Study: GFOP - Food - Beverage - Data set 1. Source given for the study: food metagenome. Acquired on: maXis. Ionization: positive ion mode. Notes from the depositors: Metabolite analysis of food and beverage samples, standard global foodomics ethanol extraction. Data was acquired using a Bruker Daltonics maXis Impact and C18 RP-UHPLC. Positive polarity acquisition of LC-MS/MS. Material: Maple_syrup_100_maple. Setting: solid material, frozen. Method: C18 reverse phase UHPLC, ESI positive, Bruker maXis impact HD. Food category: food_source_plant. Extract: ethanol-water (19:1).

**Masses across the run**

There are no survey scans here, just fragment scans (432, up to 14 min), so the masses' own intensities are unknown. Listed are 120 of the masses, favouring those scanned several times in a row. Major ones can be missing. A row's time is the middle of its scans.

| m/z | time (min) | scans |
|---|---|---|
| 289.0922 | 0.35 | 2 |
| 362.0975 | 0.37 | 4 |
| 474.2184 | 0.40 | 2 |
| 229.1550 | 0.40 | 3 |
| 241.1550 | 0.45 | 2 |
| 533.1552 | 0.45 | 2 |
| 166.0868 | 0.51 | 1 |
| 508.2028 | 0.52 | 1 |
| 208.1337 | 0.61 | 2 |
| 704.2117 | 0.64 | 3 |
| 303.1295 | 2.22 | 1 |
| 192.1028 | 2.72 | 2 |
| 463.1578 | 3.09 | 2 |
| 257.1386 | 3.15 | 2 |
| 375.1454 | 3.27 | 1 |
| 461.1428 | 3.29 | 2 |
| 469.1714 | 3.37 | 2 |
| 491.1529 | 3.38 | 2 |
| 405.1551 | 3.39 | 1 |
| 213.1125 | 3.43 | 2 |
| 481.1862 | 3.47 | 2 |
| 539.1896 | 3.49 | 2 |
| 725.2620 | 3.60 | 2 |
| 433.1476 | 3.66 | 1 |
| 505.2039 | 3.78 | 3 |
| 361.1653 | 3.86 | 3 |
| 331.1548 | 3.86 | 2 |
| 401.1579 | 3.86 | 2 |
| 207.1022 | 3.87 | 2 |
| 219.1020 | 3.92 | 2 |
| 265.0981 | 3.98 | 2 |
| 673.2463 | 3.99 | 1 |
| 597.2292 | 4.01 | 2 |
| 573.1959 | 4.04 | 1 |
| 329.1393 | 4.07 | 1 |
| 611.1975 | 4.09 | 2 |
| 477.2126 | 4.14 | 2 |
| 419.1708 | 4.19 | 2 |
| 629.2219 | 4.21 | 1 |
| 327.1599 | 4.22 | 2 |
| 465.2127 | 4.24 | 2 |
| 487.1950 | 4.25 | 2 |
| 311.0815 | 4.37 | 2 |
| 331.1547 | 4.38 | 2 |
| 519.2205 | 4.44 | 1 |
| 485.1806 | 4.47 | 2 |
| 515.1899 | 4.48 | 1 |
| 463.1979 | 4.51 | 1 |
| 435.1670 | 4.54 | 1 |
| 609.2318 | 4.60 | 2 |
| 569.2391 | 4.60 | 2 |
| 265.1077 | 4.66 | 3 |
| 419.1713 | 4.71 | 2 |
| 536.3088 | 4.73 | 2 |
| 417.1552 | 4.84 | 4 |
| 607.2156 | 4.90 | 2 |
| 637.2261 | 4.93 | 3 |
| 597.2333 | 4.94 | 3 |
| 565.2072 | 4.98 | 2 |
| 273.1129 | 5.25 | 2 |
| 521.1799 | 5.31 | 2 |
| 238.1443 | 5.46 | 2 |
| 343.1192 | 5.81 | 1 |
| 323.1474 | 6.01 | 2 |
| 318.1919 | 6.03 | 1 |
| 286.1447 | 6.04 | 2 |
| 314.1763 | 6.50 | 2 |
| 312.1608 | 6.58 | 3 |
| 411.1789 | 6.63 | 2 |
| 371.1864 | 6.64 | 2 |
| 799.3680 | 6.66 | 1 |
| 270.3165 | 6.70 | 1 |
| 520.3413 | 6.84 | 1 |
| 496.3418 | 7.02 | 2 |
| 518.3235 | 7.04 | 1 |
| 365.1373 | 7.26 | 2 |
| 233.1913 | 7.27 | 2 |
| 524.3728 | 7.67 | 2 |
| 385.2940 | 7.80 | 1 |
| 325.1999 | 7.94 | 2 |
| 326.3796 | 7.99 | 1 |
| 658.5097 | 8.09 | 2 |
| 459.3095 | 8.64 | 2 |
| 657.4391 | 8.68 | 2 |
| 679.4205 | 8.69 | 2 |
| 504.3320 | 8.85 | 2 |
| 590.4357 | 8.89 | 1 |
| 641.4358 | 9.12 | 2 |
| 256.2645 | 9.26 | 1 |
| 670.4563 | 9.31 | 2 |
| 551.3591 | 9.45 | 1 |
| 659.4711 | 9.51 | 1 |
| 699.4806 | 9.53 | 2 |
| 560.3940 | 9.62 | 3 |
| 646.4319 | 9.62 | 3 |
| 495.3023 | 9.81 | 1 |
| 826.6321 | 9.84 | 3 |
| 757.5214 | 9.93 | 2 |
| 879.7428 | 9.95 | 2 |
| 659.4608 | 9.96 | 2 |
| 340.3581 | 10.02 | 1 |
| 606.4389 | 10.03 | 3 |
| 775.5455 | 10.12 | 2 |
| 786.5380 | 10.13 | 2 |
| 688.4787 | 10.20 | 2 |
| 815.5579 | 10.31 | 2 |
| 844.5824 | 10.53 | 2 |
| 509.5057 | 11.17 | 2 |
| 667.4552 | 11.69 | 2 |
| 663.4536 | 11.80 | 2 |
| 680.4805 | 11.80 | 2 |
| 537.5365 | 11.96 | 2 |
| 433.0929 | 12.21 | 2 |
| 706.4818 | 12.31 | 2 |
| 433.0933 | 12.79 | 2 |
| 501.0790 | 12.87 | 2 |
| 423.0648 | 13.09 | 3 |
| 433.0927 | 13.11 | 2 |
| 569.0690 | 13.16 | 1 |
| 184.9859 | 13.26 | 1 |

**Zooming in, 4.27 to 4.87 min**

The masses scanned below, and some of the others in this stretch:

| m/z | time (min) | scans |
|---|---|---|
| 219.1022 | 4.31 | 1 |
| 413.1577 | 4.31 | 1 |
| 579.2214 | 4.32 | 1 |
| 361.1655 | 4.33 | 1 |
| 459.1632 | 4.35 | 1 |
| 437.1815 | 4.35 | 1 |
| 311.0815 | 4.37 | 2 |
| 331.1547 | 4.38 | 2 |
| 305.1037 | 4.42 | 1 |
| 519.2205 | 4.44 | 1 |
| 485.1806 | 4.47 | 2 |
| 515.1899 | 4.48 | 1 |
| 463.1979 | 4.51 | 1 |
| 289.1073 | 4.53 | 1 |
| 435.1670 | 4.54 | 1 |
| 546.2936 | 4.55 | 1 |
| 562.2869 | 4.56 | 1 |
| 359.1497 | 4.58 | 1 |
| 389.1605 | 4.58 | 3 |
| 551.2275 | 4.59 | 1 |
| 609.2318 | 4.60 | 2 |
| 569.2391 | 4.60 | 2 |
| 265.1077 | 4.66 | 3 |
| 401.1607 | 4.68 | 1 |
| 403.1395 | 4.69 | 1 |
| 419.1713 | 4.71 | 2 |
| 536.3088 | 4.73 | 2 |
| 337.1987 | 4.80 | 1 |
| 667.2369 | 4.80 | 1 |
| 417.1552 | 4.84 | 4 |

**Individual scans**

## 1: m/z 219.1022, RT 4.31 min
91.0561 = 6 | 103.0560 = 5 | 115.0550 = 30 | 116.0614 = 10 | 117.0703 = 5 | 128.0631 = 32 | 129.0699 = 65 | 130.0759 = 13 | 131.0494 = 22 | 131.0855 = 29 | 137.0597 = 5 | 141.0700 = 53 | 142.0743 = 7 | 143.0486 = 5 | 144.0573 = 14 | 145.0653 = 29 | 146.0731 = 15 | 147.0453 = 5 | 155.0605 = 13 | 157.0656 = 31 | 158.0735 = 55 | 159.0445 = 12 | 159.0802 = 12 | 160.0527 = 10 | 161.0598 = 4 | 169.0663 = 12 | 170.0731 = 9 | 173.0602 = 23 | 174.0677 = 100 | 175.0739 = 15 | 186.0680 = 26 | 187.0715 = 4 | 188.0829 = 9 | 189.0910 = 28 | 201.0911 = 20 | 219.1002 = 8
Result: Composition C13H15O3+; not identified further.
Annotated peaks:
- 219.1002 C13H15O3+ precursor
- 201.0911 C13H13O2+ (H2O lost)
- 189.0910 C12H13O2+ (CH2O lost)
- 186.0680 C12H10O2+•
- 174.0677 C11H10O2+•
- 173.0602 C11H9O2+ (C2H6O lost)
- 169.0663 C12H9O+
- 161.0598 C10H9O2+ (C3H6O lost)
- 160.0527 C10H8O2+•
- 159.0445 C10H7O2+ (C3H8O lost)
- 158.0735 C11H10O+•
- 157.0656 C11H9O+ (C2H6O2 lost)
- 147.0453 C9H7O2+ (C4H8O lost)
- 146.0731 C10H10O+•
- 145.0653 C10H9O+ (C3H6O2 lost)
- 144.0573 C10H8O+•
- 141.0700 C11H9+ (C2H6O3 lost)
- 137.0597 C8H9O2+ (C5H6O lost)
- 131.0855 C10H11+ (C3H4O3 lost)
- 131.0494 C9H7O+ (C4H8O2 lost)
- 129.0699 C10H9+ (C3H6O3 lost)
- 128.0631 C10H8+•
- 117.0703 C9H9+ (C4H6O3 lost)
- 115.0550 C9H7+ (C4H8O3 lost)

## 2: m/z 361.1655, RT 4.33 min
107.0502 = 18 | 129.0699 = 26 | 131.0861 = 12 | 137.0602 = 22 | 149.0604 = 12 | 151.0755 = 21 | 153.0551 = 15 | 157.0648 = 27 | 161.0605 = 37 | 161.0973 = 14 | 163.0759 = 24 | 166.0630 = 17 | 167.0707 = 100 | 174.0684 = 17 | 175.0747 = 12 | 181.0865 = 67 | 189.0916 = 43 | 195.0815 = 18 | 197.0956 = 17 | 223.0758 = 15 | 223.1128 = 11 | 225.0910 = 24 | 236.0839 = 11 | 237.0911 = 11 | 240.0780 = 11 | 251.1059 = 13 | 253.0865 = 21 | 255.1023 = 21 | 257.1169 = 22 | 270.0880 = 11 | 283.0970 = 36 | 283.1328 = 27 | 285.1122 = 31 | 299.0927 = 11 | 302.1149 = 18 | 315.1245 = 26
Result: Composition C20H25O6+; not identified further.
Annotated peaks:
- 315.1245 C18H19O5+ (C2H6O lost)
- 299.0927 C17H15O5+
- 285.1122 C17H17O4+ (C3H8O2 lost)
- 283.0970 C17H15O4+
- 255.1023 C16H15O3+ (C4H10O3 lost)
- 223.1128 C16H15O+ (C4H10O5 lost)
- 195.0815 C14H11O+ (C6H14O5 lost)
- 189.0916 C12H13O2+ (C8H12O4 lost)
- 181.0865 C10H13O3+ (C10H12O3 lost)
- 174.0684 C11H10O2+•
- 167.0707 C9H11O3+ (C11H14O3 lost)
- 166.0630 C9H10O3+•
- 163.0759 C10H11O2+ (C10H14O4 lost)
- 161.0973 C11H13O+
- 161.0605 C10H9O2+
- 157.0648 C11H9O+
- 153.0551 C8H9O3+
- 151.0755 C9H11O2+
- 149.0604 C9H9O2+
- 137.0602 C8H9O2+
- 131.0861 C10H11+
- 129.0699 C10H9+
- 107.0502 C7H7O+

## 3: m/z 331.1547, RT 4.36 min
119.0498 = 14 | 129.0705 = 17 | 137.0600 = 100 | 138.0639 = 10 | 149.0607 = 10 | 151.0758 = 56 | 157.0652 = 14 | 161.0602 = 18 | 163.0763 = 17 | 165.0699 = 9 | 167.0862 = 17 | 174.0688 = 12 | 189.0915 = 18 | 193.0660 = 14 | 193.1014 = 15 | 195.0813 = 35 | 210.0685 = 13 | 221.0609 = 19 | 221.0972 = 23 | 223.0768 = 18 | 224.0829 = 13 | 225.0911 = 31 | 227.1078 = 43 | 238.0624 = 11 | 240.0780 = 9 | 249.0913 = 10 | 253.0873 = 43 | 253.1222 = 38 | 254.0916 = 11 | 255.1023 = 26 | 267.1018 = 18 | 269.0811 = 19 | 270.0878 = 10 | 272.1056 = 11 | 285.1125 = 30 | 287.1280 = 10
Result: Composition C19H23O5+; not identified further.
Annotated peaks:
- 287.1280 C17H19O4+ (C2H4O lost)
- 285.1125 C17H17O4+ (C2H6O lost)
- 272.1056 C16H16O4+•
- 269.0811 C16H13O4+
- 267.1018 C17H15O3+
- 255.1023 C16H15O3+ (C3H8O2 lost)
- 253.0873 C16H13O3+
- 249.0913 C17H13O2+
- 227.1078 C15H15O2+ (C4H8O3 lost)
- 225.0911 C15H13O2+ (C4H10O3 lost)
- 221.0972 C16H13O+
- 210.0685 C14H10O2+•
- 195.0813 C14H11O+ (C5H12O4 lost)
- 193.1014 C15H13+ (C4H10O5 lost)
- 189.0915 C12H13O2+ (C7H10O3 lost)
- 174.0688 C11H10O2+•
- 167.0862 C13H11+ (C6H12O5 lost)
- 165.0699 C13H9+ (C6H14O5 lost)
- 163.0763 C10H11O2+ (C9H12O3 lost)
- 161.0602 C10H9O2+ (C9H14O3 lost)
- 157.0652 C11H9O+ (C8H14O4 lost)
- 151.0758 C9H11O2+ (C10H12O3 lost)
- 149.0607 C9H9O2+ (C10H14O3 lost)
- 137.0600 C8H9O2+ (C11H14O3 lost)
- 129.0705 C10H9+
- 119.0498 C8H7O+

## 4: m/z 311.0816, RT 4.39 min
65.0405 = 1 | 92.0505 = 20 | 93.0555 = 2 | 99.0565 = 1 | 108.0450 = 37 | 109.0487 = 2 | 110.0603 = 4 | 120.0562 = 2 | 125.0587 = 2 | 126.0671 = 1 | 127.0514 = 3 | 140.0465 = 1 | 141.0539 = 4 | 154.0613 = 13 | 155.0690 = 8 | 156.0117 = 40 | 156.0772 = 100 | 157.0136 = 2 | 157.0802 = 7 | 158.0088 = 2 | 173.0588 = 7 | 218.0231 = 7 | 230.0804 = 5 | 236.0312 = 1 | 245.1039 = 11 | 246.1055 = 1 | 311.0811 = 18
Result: [M+H]+ of C12H14N4O4S, probably Sulfadimethoxine, COc1cc(NS(=O)(=O)c2ccc(N)cc2)nc(OC)n1. Class: Benzene and substituted derivatives.
Annotated peaks:
- 311.0811 C12H15N4O4S+ precursor
- 245.1039 C12H13N4O2+ (H2O2S lost)
- 218.0231 C6H8N3O4S+ (piece *S(=O)(=O)Nc1cc(OC)nc(OC)n1)
- 156.0772 C6H10N3O2+ (piece *Nc1cc(OC)nc(OC)n1)
- 156.0117 C6H6NO2S+ (piece *S(=O)(=O)c1ccc(N)cc1)
- 154.0613 C6H8N3O2+ (piece *Nc1cc(OC)nc(OC)n1)
- 108.0450 C6H6NO+
- 92.0505 C6H6N+ (piece *c1ccc(N)cc1)
Chance of each structure for C12H14N4O4S [M+H]+:
- Sulfadimethoxine, COc1cc(NS(=O)(=O)c2ccc(N)cc2)nc(OC)n1 (79%)
- sulphamoprine, COc1cc(OC)nc(NS(=O)(=O)c2ccc(N)cc2)n1 (9%)
- Sulfadoxine, COc1ncnc(NS(=O)(=O)c2ccc(N)cc2)c1OC (5%)
- something else (7%)

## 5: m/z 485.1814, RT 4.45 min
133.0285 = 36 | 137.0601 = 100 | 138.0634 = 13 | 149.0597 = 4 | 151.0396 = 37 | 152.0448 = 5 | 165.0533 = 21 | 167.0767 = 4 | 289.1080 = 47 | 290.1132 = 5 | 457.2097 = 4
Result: Ion C24H30NaO9+, likely [M+Na]+ of C24H30O9; structure open. This scan alone may not settle the call.
Annotated peaks:
- 289.1080 C16H17O5+ (C8H13NaO4 lost)
- 165.0533 C7H10NaO3+
- 151.0396 C8H7O3+
- 149.0597 C9H9O2+
- 137.0601 C8H9O2+
- 133.0285 C8H5O2+

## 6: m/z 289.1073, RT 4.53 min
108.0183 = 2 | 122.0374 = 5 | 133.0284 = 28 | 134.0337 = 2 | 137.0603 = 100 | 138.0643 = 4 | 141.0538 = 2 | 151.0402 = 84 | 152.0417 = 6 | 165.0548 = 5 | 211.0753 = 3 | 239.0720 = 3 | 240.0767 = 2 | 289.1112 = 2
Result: Ion C16H17O5+, likely [M+H]+ of C16H16O5; structure open. Class: Stilbenes.
Annotated peaks:
- 289.1112 C16H17O5+ precursor
- 165.0548 C9H9O3+ (C7H8O2 lost)
- 151.0402 C8H7O3+ (C8H10O2 lost)
- 137.0603 C8H9O2+ (C8H8O3 lost)
- 133.0284 C8H5O2+ (C8H12O3 lost)
Chance of each structure for C16H16O5 [M+H]+:
- 1,2-bis(4-hydroxy-3-methoxyphenyl)ethanone, COc1cc(CC(=O)c2ccc(O)c(OC)c2)ccc1O (23%)
- COc1ccc(C(=O)Cc2ccc(O)c(OC)c2)c(O)c1 (3%)
- something else (74%)

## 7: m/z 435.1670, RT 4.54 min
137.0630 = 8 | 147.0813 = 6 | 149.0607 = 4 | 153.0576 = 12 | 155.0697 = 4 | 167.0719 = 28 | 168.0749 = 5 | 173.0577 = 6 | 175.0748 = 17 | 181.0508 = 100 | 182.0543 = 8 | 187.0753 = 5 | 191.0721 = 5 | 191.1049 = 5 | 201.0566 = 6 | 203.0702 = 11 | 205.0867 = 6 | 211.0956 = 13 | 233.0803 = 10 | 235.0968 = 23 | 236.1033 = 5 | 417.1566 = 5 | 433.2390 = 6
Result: [M+H]+ of C22H26O9; best candidate, uncertain: Ciwujiatone, COc1cc(C(=O)C2COC(c3cc(OC)c(O)c(OC)c3)C2CO)cc(OC)c1O.
Annotated peaks:
- 417.1566 C22H25O8+ (H2O lost)
- 235.0968 C13H15O4+
- 205.0867 C12H13O3+
- 201.0566 C12H9O3+
- 191.0721 C11H11O3+
- 181.0508 C9H9O4+
- 167.0719 C9H11O3+
- 149.0607 C9H9O2+
- 147.0813 C10H11O+
Chance of each structure for C22H26O9 [M+H]+:
- Ciwujiatone, COc1cc(C(=O)C2COC(c3cc(OC)c(O)c(OC)c3)C2CO)cc(OC)c1O (57%)
- something else (43%)

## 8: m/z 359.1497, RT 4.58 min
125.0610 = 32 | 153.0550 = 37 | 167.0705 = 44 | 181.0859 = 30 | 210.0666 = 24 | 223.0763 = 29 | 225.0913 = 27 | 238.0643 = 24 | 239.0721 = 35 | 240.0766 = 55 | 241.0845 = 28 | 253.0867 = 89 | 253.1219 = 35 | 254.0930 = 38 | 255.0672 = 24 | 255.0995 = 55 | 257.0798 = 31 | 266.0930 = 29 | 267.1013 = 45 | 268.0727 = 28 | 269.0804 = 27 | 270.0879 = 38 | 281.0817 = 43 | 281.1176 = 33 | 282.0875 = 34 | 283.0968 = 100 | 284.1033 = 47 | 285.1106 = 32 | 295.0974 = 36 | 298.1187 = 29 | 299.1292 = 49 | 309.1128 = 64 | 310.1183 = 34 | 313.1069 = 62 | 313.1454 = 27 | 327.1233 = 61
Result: Ion C20H23O6+, likely [M+H]+ of C20H22O6; structure open. Class: 2-arylbenzofuran flavonoids.
Annotated peaks:
- 327.1233 C19H19O5+ (CH4O lost)
- 313.1454 C19H21O4+ (CH2O2 lost)
- 309.1128 C19H17O4+
- 299.1292 C18H19O4+ (C2H4O2 lost)
- 295.0974 C18H15O4+
- 283.0968 C17H15O4+ (C3H8O2 lost)
- 281.1176 C18H17O3+ (C2H6O3 lost)
- 281.0817 C17H13O4+
- 255.0672 C15H11O4+ (C5H12O2 lost)
- 253.0867 C16H13O3+ (C4H10O3 lost)
- 239.0721 C15H11O3+ (C5H12O3 lost)
- 238.0643 C15H10O3+•
- 225.0913 C15H13O2+ (C5H10O4 lost)
- 223.0763 C15H11O2+ (C5H12O4 lost)
- 181.0859 C10H13O3+ (C10H10O3 lost)
- 167.0705 C9H11O3+ (C11H12O3 lost)
- 153.0550 C8H9O3+
- 125.0610 C7H9O2+
Chance of each structure for C20H22O6 [M+H]+:
- COc1cc(-c2cc3cc(CCCO)cc(OC)c3o2)cc(OC)c1O (49%)
- something else (51%)

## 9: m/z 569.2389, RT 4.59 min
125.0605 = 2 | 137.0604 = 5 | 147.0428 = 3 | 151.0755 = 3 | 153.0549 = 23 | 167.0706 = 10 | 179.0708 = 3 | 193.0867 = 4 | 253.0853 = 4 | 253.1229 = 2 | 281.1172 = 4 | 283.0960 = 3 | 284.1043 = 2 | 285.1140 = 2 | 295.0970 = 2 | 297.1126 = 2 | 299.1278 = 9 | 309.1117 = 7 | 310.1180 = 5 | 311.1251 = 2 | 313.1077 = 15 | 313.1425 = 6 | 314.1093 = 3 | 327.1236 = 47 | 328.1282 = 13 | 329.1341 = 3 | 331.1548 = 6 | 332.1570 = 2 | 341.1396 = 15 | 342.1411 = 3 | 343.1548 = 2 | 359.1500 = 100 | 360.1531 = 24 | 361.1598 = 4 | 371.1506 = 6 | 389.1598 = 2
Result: Composition C31H37O10+; not identified further.
Annotated peaks:
- 371.1506 C21H23O6+ (C10H14O4 lost)
- 359.1500 C20H23O6+
- 341.1396 C20H21O5+
- 331.1548 C19H23O5+
- 327.1236 C19H19O5+
- 313.1077 C18H17O5+
- 299.1278 C18H19O4+
- 193.0867 C11H13O3+
- 167.0706 C9H11O3+
- 153.0549 C8H9O3+
- 137.0604 C8H9O2+

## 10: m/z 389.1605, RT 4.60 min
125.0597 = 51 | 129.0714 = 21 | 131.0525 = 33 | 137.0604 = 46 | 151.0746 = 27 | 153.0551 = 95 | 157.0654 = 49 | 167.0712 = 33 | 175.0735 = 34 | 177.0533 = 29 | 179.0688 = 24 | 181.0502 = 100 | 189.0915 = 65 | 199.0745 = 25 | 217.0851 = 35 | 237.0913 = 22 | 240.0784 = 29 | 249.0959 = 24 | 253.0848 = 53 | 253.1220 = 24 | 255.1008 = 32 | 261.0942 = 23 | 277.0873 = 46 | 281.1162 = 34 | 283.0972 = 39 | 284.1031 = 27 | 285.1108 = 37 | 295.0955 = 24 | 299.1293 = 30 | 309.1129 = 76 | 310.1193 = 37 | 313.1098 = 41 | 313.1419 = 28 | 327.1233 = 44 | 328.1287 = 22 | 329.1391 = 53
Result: Ion C21H25O7+, likely [M+H]+ of C21H24O7; structure open.
Annotated peaks:
- 329.1391 C19H21O5+ (C2H4O2 lost)
- 327.1233 C19H19O5+ (C2H6O2 lost)
- 313.1098 C18H17O5+ (C3H8O2 lost)
- 309.1129 C19H17O4+
- 299.1293 C18H19O4+ (C3H6O3 lost)
- 283.0972 C17H15O4+ (C4H10O3 lost)
- 277.0873 C18H13O3+
- 240.0784 C15H12O3+•
- 237.0913 C16H13O2+ (C5H12O5 lost)
- 189.0915 C12H13O2+
- 181.0502 C9H9O4+
- 167.0712 C9H11O3+
- 157.0654 C11H9O+
- 153.0551 C8H9O3+
- 137.0604 C8H9O2+
- 129.0714 C10H9+
- 125.0597 C7H9O2+
Chance of each structure for C21H24O7 [M+H]+:
- Trachelogenin, COc1cc(CC2(O)C(=O)OCC2Cc2ccc(OC)c(OC)c2)ccc1O (28%)
- Medioresil, COc1cc(C2OCC3C(c4cc(OC)c(O)c(OC)c4)OCC23)ccc1O (12%)
- COc1cc(C2Oc3c(OC)cc(C=CC(O)OC)cc3C2CO)ccc1O (7%)
- something else (53%)

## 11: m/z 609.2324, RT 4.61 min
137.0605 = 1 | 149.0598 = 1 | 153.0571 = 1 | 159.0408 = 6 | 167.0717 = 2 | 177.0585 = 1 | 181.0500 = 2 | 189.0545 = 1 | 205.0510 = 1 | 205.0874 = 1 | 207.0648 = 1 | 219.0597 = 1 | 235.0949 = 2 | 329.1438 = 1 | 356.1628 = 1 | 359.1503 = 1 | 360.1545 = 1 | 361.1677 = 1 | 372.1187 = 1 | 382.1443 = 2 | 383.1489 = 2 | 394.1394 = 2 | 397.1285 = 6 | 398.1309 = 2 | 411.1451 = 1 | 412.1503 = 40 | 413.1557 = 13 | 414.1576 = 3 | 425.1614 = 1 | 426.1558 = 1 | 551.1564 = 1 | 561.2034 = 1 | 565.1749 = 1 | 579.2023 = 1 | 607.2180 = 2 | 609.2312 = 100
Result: Tentatively COc1cc(CC2COC(c3cc(OC)c(OC(CO)C(O)c4ccc(O)c(OC)c4)c(OC)c3)C2CO)ccc1O or a related isomer (C31H38O11, [M+Na]+).
Annotated peaks:
- 609.2312 C31H38NaO11+ precursor
- 412.1503 C21H25NaO7+•
- 383.1489 C20H24NaO6+
- 235.0949 C11H16NaO4+
- 181.0500 C9H9O4+
Chance of each structure for C31H38O11 [M+Na]+:
- COc1cc(CC2COC(c3cc(OC)c(OC(CO)C(O)c4ccc(O)c(OC)c4)c(OC)c3)C2CO)ccc1O (24%)
- COc1cc(C(O)C(CO)Oc2c(OC)cc(C3Oc4c(OC)cc(CCCO)cc4C3CO)cc2OC)ccc1O (24%)
- something else (52%)

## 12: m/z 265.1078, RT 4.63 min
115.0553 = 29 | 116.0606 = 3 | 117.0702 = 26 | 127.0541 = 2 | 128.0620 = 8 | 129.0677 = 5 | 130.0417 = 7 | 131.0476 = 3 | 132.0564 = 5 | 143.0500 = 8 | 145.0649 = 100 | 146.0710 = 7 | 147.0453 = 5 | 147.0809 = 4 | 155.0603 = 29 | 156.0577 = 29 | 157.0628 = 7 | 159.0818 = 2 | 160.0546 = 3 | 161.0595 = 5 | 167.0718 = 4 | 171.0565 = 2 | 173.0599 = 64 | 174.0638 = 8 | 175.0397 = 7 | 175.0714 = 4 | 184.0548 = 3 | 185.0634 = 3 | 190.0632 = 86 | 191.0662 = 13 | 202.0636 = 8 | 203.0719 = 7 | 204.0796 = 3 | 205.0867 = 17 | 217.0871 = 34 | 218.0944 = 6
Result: Composition C14H17O5+; not identified further.
Annotated peaks:
- 217.0871 C13H13O3+ (CH4O2 lost)
- 205.0867 C12H13O3+ (C2H4O2 lost)
- 203.0719 C12H11O3+ (C2H6O2 lost)
- 190.0632 C11H10O3+•
- 175.0397 C10H7O3+ (C4H10O2 lost)
- 173.0599 C11H9O2+ (C3H8O3 lost)
- 167.0718 C9H11O3+ (C5H6O2 lost)
- 156.0577 C11H8O+•
- 147.0809 C10H11O+ (C4H6O4 lost)
- 147.0453 C9H7O2+ (C5H10O3 lost)
- 145.0649 C10H9O+ (C4H8O4 lost)
- 143.0500 C10H7O+ (C4H10O4 lost)
- 117.0702 C9H9+ (C5H8O5 lost)
- 115.0553 C9H7+ (C5H10O5 lost)
Chance of each structure:
- COC(=O)C=CC=Cc1cc(OC)c(O)c(OC)c1 as [M+H]+ (6%)
- COc1cc(C2OCC3C(O)OCC23)cc(OC)c1O as [M+H-H2O]+ (5%)
- something else (89%)

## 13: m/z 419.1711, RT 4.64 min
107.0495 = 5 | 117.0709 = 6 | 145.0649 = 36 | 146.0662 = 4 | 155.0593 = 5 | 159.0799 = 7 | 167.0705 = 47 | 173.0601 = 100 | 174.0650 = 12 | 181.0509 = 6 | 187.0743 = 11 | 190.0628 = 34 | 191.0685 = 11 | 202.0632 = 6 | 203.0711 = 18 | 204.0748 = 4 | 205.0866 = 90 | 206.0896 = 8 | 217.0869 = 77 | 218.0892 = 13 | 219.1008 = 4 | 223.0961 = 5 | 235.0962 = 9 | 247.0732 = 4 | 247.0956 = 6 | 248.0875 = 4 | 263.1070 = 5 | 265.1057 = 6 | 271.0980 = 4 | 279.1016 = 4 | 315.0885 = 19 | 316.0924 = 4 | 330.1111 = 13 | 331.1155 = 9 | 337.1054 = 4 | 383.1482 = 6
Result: Level 3: C22H26O8 | [M+H]+ | syringaresinol or isomer | COc1cc(C2OCC3C(c4cc(OC)c(O)c(OC)c4)OCC23)cc(OC)c1O. Class: Lignans, neolignans and related compounds > Furanoid lignans.
Annotated peaks:
- 330.1111 C18H18O6+•
- 315.0885 C17H15O6+ (C5H12O2 lost)
- 217.0869 C13H13O3+
- 205.0866 C12H13O3+
- 203.0711 C12H11O3+
- 190.0628 C11H10O3+•
- 173.0601 C11H9O2+
- 167.0705 C9H11O3+
- 145.0649 C10H9O+
- 117.0709 C9H9+

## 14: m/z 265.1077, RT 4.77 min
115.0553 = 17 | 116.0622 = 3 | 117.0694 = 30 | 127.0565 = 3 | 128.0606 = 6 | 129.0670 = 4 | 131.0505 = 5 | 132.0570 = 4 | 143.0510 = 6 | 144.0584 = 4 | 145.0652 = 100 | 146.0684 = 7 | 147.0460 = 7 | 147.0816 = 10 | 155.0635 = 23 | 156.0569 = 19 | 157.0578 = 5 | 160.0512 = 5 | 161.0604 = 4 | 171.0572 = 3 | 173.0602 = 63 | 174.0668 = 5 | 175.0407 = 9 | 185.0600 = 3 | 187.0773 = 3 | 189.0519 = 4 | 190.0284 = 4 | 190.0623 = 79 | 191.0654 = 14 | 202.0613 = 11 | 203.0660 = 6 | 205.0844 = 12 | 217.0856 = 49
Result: Composition C14H17O5+; not identified further. This scan alone may not settle the call.

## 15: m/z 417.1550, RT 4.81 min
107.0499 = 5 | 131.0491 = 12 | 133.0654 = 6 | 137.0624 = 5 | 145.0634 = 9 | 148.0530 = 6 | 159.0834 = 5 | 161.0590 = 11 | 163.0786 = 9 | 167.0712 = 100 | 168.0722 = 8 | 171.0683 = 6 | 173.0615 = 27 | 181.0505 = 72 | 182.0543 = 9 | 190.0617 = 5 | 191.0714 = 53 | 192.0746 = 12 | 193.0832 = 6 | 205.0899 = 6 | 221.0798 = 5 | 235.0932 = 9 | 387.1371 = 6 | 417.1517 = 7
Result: Tentative composition C22H25O8+. This scan alone may not settle the call.
Annotated peaks:
- 417.1517 C22H25O8+ precursor
- 191.0714 C11H11O3+
- 181.0505 C9H9O4+
- 173.0615 C11H9O2+
- 167.0712 C9H11O3+
- 133.0654 C9H9O+
- 131.0491 C9H7O+
- 107.0499 C7H7O+

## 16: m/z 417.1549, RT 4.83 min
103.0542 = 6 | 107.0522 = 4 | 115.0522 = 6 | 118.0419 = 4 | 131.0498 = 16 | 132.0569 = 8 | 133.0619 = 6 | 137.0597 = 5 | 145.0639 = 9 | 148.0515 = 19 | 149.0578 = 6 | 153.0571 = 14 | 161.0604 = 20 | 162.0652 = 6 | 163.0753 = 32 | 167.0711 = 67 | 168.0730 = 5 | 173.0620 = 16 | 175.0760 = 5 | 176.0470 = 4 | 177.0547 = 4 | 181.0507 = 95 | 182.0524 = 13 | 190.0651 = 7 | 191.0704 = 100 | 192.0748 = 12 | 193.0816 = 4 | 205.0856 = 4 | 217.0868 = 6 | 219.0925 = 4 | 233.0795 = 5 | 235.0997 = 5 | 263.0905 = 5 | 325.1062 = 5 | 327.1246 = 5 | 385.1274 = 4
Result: Tentative composition C22H25O8+.
Annotated peaks:
- 327.1246 C19H19O5+ (C3H6O3 lost)
- 217.0868 C13H13O3+
- 191.0704 C11H11O3+
- 181.0507 C9H9O4+
- 175.0760 C11H11O2+
- 167.0711 C9H11O3+
- 163.0753 C10H11O2+
- 161.0604 C10H9O2+
- 137.0597 C8H9O2+
- 131.0498 C9H7O+
- 103.0542 C8H7+

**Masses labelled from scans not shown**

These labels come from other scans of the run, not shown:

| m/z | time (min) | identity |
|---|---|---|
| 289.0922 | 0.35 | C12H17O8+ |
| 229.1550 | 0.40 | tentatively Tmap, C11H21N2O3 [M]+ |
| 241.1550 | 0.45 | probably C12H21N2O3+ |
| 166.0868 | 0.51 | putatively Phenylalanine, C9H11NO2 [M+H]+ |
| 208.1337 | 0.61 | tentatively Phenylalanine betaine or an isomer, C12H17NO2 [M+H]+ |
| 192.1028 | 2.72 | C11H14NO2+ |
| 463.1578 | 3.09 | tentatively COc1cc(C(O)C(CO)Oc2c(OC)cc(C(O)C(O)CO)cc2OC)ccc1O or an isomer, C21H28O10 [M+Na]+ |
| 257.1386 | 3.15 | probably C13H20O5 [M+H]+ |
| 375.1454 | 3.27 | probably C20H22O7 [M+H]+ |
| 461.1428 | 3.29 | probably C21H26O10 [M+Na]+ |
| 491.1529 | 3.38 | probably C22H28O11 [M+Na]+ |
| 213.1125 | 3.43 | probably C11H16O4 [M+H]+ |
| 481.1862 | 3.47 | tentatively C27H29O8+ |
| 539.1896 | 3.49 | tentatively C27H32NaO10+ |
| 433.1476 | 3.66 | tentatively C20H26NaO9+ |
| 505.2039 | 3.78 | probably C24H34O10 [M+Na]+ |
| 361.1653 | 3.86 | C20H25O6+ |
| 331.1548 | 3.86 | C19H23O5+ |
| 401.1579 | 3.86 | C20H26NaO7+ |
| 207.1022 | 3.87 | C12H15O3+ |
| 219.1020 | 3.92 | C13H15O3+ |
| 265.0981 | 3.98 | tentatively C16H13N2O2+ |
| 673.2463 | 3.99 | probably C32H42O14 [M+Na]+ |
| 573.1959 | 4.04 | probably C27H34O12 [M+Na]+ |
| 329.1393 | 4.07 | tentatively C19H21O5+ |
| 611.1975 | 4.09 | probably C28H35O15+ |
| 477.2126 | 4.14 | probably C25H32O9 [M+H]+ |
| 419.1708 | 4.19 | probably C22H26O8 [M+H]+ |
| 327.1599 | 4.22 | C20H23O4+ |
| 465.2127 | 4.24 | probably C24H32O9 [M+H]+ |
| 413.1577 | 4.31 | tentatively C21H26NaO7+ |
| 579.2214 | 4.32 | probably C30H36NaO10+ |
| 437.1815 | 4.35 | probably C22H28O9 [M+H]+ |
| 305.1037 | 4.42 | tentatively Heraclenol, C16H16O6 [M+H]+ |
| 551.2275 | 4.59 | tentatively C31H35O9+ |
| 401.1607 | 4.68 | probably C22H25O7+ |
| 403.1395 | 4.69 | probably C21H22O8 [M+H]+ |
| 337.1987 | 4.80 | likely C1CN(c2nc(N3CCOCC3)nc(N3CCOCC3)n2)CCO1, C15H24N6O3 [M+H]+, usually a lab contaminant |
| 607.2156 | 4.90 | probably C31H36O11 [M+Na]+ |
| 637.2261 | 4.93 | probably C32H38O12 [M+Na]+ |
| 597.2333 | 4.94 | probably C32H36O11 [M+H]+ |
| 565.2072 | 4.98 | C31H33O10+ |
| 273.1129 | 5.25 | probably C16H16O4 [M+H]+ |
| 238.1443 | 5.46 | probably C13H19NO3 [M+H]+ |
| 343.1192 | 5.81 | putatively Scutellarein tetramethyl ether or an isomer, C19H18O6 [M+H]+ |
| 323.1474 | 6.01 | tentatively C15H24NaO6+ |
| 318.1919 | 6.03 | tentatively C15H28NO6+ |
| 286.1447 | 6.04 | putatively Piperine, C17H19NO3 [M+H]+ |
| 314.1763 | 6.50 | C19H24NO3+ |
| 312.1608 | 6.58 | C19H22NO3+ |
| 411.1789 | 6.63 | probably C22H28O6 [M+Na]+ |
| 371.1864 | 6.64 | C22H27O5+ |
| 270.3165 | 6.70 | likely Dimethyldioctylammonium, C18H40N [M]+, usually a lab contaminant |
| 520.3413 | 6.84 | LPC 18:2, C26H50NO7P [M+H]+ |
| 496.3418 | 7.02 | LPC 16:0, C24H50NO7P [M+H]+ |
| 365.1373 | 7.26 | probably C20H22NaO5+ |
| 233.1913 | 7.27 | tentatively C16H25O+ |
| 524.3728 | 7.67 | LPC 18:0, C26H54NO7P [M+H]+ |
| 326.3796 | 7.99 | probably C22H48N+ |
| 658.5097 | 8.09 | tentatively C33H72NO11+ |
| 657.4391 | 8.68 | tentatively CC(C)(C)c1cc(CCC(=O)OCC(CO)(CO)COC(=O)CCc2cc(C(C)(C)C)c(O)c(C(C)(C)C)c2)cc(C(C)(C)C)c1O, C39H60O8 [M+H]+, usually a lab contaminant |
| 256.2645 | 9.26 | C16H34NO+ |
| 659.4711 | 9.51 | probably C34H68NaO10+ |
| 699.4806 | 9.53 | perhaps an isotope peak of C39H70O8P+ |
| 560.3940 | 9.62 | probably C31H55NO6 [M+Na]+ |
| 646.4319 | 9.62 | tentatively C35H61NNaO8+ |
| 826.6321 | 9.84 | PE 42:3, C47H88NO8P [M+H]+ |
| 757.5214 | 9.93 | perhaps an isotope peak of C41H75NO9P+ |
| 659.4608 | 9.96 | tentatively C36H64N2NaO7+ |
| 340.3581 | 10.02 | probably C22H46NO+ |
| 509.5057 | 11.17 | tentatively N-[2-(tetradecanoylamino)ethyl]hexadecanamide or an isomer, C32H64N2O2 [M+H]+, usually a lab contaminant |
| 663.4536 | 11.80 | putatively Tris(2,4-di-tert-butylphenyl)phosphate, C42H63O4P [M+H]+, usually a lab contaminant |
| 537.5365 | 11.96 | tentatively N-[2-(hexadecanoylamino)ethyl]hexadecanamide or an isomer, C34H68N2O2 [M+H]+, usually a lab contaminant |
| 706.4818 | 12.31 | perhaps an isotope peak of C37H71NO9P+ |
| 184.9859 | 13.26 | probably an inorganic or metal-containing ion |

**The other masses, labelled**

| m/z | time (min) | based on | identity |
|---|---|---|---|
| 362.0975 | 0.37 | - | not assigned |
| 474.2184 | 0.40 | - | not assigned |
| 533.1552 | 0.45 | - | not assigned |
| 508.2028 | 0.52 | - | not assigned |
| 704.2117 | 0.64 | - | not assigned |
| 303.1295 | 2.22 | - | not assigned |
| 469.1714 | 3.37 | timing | probably [M+H]+ of the molecule that gives 491.1529 (C22H28O11) |
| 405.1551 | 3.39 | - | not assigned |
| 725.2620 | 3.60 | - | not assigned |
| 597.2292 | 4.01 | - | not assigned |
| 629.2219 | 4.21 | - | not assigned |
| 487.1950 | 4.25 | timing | probably [M+Na]+ of the molecule that gives 465.2127 (C24H32O9) |
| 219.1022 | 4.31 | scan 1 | C13H15O3+ |
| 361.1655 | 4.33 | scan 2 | C20H25O6+ |
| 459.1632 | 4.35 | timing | probably [M+Na]+ of the molecule that gives 437.1815 (C22H28O9) |
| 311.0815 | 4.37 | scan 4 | likely Sulfadimethoxine, C12H14N4O4S [M+H]+, often an added standard |
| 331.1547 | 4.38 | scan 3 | C19H23O5+ |
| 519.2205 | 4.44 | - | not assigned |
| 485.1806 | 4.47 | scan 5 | probably C24H30O9 [M+Na]+ |
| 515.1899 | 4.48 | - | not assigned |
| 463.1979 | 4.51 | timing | probably [M+H]+ of the molecule that gives 485.1806 (C24H30O9) |
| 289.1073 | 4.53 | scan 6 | probably C16H16O5 [M+H]+ |
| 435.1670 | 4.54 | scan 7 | tentatively Ciwujiatone, C22H26O9 [M+H]+ |
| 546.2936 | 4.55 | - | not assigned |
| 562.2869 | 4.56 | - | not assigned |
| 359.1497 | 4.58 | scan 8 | probably C20H22O6 [M+H]+ |
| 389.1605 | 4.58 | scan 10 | probably C21H24O7 [M+H]+ |
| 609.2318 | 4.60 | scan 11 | tentatively COc1cc(CC2COC(c3cc(OC)c(OC(CO)C(O)c4ccc(O)c(OC)c4)c(OC)c3)C2CO)ccc1O or an isomer, C31H38O11 [M+Na]+ |
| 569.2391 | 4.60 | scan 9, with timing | probably [M+H-H2O]+ of the molecule that gives 609.2318 (C31H38O11) |
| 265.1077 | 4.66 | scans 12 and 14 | C14H17O5+ |
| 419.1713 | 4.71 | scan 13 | tentatively syringaresinol or an isomer, C22H26O8 [M+H]+ |
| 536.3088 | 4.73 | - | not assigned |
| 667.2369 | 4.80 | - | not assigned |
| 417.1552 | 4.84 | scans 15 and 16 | tentatively C22H25O8+ |
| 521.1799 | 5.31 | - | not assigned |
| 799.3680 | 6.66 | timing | probably [2M+Na]+ of the molecule that gives 411.1789 (C22H28O6) |
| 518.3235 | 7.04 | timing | probably [M+Na]+ of the molecule that gives 496.3418 (LPC 16:0) |
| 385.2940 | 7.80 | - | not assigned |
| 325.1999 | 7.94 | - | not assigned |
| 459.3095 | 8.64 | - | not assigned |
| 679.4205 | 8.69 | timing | probably [M+Na]+ of the molecule that gives 657.4391 (C39H60O8), usually a lab contaminant |
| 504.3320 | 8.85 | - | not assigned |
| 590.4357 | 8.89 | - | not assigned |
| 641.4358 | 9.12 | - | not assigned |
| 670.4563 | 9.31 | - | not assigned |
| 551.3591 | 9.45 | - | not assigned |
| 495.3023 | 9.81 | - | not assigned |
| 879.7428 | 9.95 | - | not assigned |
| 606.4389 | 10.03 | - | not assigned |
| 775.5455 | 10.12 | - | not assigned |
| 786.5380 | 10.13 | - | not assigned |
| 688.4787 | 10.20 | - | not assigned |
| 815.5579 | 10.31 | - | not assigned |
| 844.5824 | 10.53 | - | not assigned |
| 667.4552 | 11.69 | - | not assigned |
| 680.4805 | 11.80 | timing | probably [M+NH4]+ of the molecule that gives 663.4536 (putatively Tris(2,4-di-tert-butylphenyl)phosphate), usually a lab contaminant |
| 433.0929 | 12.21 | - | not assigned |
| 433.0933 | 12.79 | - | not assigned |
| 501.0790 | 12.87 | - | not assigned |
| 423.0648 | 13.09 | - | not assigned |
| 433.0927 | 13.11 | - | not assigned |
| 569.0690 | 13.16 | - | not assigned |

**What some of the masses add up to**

- At 3.38 min, 2 masses probably come from one molecule, C22H28O11: 491.1529 [M+Na]+ and 469.1714 [M+H]+.
- At 4.24 min, 2 masses probably come from one molecule, C24H32O9: 465.2127 [M+H]+ and 487.1950 [M+Na]+.
- At 4.35 min, 2 masses probably come from one molecule, C22H28O9: 437.1815 [M+H]+ and 459.1632 [M+Na]+.
- At 4.47 min, 2 masses probably come from one molecule, C24H30O9: 485.1806 [M+Na]+ and 463.1979 [M+H]+.
- At 4.60 min, 2 masses probably come from one molecule, tentatively COc1cc(CC2COC(c3cc(OC)c(OC(CO)C(O)c4ccc(O)c(OC)c4)c(OC)c3)C2CO)ccc1O or an isomer (C31H38O11): 609.2318 [M+Na]+ and 569.2391 [M+H-H2O]+.
- At 6.63 min, 2 masses probably come from one molecule, C22H28O6: 411.1789 [M+Na]+ and 799.3680 [2M+Na]+.
- At 7.02 min, 2 masses probably come from one molecule, LPC 16:0 (C24H50NO7P): 496.3418 [M+H]+ and 518.3235 [M+Na]+.
- At 8.68 min, 2 masses probably come from one molecule, tentatively CC(C)(C)c1cc(CCC(=O)OCC(CO)(CO)COC(=O)CCc2cc(C(C)(C)C)c(O)c(C(C)(C)C)c2)cc(C(C)(C)C)c1O (C39H60O8), usually a lab contaminant: 657.4391 [M+H]+ and 679.4205 [M+Na]+.
- At 11.80 min, 2 masses probably come from one molecule, putatively Tris(2,4-di-tert-butylphenyl)phosphate (C42H63O4P), usually a lab contaminant: 663.4536 [M+H]+ and 680.4805 [M+NH4]+.